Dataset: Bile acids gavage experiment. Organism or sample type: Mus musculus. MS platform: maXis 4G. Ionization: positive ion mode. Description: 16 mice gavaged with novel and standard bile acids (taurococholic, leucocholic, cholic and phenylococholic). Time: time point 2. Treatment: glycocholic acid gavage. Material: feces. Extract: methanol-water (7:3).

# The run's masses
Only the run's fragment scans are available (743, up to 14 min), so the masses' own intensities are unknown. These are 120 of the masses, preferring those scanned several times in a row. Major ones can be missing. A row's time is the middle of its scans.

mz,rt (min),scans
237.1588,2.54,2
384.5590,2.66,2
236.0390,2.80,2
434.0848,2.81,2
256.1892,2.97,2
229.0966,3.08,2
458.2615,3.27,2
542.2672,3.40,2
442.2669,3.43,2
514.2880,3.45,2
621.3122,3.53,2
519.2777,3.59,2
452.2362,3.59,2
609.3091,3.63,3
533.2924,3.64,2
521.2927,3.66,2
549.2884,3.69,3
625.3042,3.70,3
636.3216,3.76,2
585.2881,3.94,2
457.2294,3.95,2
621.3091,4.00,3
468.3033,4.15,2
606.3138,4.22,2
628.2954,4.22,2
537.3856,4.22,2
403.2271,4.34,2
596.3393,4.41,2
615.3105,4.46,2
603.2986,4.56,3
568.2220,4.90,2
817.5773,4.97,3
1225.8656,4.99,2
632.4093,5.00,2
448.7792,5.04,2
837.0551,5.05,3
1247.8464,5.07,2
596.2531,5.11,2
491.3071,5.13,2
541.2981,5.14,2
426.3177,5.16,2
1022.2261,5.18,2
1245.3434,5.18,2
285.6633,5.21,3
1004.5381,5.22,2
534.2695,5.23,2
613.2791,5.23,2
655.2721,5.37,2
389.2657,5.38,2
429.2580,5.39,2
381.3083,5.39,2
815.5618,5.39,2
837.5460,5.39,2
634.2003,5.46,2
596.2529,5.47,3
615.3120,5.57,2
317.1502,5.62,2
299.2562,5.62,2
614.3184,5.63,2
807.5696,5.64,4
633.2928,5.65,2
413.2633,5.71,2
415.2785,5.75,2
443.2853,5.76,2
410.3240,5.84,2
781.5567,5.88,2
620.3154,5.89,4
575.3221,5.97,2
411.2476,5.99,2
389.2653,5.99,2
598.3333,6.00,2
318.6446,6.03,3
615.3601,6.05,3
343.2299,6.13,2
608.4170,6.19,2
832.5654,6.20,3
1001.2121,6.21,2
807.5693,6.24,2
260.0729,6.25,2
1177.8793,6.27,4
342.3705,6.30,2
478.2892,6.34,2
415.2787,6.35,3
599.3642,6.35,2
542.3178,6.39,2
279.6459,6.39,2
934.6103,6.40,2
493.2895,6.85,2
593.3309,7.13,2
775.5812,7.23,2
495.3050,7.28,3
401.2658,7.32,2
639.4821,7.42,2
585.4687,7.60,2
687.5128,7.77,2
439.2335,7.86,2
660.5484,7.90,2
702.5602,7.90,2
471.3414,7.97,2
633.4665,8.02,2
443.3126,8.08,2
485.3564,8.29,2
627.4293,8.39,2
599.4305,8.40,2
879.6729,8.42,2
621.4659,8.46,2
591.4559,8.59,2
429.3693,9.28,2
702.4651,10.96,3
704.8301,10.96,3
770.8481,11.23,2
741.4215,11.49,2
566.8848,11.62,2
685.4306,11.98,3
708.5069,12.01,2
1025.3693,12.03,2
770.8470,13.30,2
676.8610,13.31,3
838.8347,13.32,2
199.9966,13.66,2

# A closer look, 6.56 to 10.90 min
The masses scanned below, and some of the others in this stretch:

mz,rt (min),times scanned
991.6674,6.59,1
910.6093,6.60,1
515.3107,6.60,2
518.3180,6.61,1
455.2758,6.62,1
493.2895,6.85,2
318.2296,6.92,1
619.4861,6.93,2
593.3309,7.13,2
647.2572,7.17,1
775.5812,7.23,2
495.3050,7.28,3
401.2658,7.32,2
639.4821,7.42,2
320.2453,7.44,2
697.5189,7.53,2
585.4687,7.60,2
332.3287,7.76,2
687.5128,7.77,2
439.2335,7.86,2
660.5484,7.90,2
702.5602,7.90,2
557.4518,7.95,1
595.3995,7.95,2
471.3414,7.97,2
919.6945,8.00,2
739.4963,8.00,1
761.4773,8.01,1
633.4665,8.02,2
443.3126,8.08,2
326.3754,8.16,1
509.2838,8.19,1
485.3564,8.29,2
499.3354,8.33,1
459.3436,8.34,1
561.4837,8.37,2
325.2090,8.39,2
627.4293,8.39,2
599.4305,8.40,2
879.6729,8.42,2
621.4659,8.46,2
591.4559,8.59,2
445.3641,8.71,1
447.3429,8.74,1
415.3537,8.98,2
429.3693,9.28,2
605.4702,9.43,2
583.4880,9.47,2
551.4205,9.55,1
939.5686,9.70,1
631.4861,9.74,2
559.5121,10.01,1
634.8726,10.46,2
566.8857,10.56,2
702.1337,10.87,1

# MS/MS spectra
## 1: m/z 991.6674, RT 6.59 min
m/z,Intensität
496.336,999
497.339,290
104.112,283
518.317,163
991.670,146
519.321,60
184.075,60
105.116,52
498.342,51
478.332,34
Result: The ion is C48H101N2O14P2+.
Assigned peaks:
- 184.075: C12H10NO+
- 991.670: C48H101N2O14P2+ precursor

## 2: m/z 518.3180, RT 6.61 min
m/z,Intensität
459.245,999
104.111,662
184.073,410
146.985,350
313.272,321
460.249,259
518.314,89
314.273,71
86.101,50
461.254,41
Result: Lipid LPC 16:0 (C24H50NO7P, [M+Na]+); chains and positions are not fixed.
Assigned peaks:
- 146.985: C4H4O4P+
- 313.272: C19H37O3+
- 459.245: C21H41NaO7P+ loss of C3H9N

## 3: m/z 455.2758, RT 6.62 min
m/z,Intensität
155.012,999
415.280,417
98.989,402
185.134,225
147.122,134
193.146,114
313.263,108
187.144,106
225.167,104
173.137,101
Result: Ion formula probably C21H44O8P+. A better scan would help confirm this.

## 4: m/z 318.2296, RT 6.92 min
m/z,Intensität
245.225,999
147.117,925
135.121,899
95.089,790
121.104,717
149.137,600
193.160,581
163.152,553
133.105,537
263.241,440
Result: Not annotated.

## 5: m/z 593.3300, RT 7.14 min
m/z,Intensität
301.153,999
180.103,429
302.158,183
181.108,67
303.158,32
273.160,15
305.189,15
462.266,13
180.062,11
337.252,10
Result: The ion is C33H45N4O6+.
Assigned peaks:
- 180.103: C10H14NO2+

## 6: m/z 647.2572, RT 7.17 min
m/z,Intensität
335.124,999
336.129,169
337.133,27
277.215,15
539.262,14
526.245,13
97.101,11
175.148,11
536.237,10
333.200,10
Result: Ion formula probably C38H40NaO8+.
Assigned peaks:
- 335.124: C19H20NaO4+

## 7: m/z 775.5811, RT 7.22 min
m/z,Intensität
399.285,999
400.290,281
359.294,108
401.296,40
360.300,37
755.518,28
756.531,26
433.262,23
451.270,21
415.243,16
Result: The ion is C48H80NaO6+.
Assigned peaks:
- 399.285: C24H40NaO3+

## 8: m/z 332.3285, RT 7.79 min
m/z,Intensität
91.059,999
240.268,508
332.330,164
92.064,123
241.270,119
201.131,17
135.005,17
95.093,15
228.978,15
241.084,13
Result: The ion is C23H42N+. A better scan would help confirm this. Some main peaks are unassigned, so the spectrum may be mixed.

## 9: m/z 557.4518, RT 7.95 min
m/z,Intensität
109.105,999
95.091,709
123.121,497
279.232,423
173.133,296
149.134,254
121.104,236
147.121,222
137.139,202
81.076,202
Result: Ion formula probably C36H61O4+. Some main peaks are unassigned, so the spectrum may be mixed.

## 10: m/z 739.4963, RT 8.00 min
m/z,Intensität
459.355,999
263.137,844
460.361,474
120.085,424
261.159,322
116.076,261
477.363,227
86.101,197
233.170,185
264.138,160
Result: C42H67N4O7+; most likely C42H66N4O7 as [M+H]+. No structure assigned.
Assigned peaks:
- 261.159: C15H21N2O2+
- 459.355: C23H47N4O5+

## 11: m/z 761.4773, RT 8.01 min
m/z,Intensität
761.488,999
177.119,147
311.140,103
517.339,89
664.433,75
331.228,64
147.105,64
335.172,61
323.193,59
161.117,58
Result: Appears at about the same time as scan 10, and the two masses fit one molecule, C42H66N4O7, as [M+H]+ there and [M+Na]+ here. That would make the ion C42H66N4NaO7+.
Assigned peaks:
- 147.105: C10H13N+•
- 161.117: C8H17O3+
- 331.228: C21H31O3+
- 761.488: C42H66N4NaO7+ precursor

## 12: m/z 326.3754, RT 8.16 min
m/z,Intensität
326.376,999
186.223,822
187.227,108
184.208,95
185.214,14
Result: Didecyl-dimethylammonium, CCCCCCCCCC[N+](C)(C)CCCCCCCCCC or a close isomer (C22H48N, [M]+).
Assigned peaks:
- 186.223: C12H28N+
- 326.376: C22H48N+ precursor

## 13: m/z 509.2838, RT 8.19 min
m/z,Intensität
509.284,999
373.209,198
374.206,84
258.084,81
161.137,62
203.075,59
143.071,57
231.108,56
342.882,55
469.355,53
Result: Ion formula probably C24H46O9P+. Another ion of the same compound would help confirm this.

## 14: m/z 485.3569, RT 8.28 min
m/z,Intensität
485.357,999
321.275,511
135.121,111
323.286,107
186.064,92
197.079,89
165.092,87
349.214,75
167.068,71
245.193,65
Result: C29H50NaO4+; most likely C29H50O4 as [M+Na]+. No structure assigned. Another ion of the same compound would help confirm this.
Assigned peaks:
- 165.092: C10H13O2+
- 167.068: C7H12NaO3+
- 186.064: C10H11NaO2+•
- 197.079: C8H14NaO4+
- 321.275: C19H38NaO2+

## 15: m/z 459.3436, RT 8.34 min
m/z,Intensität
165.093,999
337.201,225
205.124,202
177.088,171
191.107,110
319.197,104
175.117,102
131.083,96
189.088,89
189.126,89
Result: The ion is C29H47O4+.
Assigned peaks:
- 165.093: C10H13O2+
- 189.126: C13H17O+
- 191.107: C12H15O2+
- 205.124: C13H17O2+

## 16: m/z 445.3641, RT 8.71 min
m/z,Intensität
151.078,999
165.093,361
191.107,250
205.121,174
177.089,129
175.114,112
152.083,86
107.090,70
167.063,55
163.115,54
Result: The ion is C29H49O3+. A better scan would help confirm this. Some main peaks are unassigned, so the spectrum may be mixed.

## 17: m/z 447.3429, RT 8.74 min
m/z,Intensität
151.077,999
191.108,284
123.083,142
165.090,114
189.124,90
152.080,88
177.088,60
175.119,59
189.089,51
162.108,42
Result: Ion formula probably C28H47O4+. A better scan would help confirm this. Some main peaks are unassigned, so the spectrum may be mixed.

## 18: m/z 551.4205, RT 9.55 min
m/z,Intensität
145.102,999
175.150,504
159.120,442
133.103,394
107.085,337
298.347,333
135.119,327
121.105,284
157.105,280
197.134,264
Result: Ion formula probably C40H55O+.

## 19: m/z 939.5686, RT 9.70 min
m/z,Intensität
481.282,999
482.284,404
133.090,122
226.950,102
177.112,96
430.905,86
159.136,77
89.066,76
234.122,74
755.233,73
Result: C56H86NaO6P2+; most likely C28H43O3P as [2M+Na]+. No structure assigned. Another ion of the same compound would help confirm this.

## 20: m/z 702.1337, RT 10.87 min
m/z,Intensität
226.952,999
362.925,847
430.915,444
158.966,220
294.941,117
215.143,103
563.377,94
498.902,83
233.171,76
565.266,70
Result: Ranked ion formulas (unconfirmed): C31H36BrF2KN3O6+ 0.50.

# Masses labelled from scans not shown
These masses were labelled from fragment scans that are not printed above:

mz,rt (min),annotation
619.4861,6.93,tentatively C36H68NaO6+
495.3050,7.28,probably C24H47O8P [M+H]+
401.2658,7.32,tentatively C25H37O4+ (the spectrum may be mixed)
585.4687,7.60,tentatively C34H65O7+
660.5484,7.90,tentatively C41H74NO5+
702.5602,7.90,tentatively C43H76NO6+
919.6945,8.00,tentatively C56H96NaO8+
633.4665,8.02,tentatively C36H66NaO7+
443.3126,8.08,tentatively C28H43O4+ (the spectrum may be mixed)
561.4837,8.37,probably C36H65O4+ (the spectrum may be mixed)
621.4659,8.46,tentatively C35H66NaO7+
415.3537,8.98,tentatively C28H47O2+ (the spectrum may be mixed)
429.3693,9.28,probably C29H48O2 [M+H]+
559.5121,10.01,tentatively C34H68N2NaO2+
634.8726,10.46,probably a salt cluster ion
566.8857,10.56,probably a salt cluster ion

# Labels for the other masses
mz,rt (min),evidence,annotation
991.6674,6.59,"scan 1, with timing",probably [2M+H]+ of the molecule that gives 518.3180 (LPC 16:0)
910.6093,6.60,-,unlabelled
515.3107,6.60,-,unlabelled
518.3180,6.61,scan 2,"LPC 16:0, C24H50NO7P [M+Na]+"
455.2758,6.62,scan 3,tentatively C21H44O8P+
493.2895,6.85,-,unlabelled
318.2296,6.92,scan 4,unlabelled
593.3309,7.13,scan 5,C33H45N4O6+
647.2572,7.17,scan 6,tentatively C38H40NaO8+
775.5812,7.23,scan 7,C48H80NaO6+
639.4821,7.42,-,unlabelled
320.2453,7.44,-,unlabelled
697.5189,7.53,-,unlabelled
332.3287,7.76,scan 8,probably C23H42N+ (the spectrum may be mixed)
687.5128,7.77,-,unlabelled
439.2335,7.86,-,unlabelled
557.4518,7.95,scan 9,tentatively C36H61O4+ (the spectrum may be mixed)
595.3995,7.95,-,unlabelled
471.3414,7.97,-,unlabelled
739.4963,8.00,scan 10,probably C42H66N4O7 [M+H]+
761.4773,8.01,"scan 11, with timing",probably [M+Na]+ of the molecule that gives 739.4963 (C42H66N4O7)
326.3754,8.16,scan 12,"Didecyl-dimethylammonium or an isomer, C22H48N [M]+, usually a lab contaminant"
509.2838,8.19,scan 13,tentatively C24H46O9P+
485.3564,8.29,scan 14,probably C29H50O4 [M+Na]+
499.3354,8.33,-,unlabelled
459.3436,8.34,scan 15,C29H47O4+
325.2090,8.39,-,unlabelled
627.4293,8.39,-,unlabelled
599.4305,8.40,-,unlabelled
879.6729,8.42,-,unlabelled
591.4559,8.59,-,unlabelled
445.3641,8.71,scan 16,probably C29H49O3+ (the spectrum may be mixed)
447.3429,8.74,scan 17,tentatively C28H47O4+ (the spectrum may be mixed)
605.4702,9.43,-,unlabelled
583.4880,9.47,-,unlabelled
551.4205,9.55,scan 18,tentatively C40H55O+
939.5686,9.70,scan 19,probably C28H43O3P [2M+Na]+
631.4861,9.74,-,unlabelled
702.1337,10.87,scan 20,unlabelled

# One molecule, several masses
- At 6.61 min, 2 masses probably come from one molecule, LPC 16:0 (C24H50NO7P): 518.3180 [M+Na]+ and 991.6674 [2M+H]+.
- At 8.00 min, 2 masses probably come from one molecule, C42H66N4O7: 739.4963 [M+H]+ and 761.4773 [M+Na]+.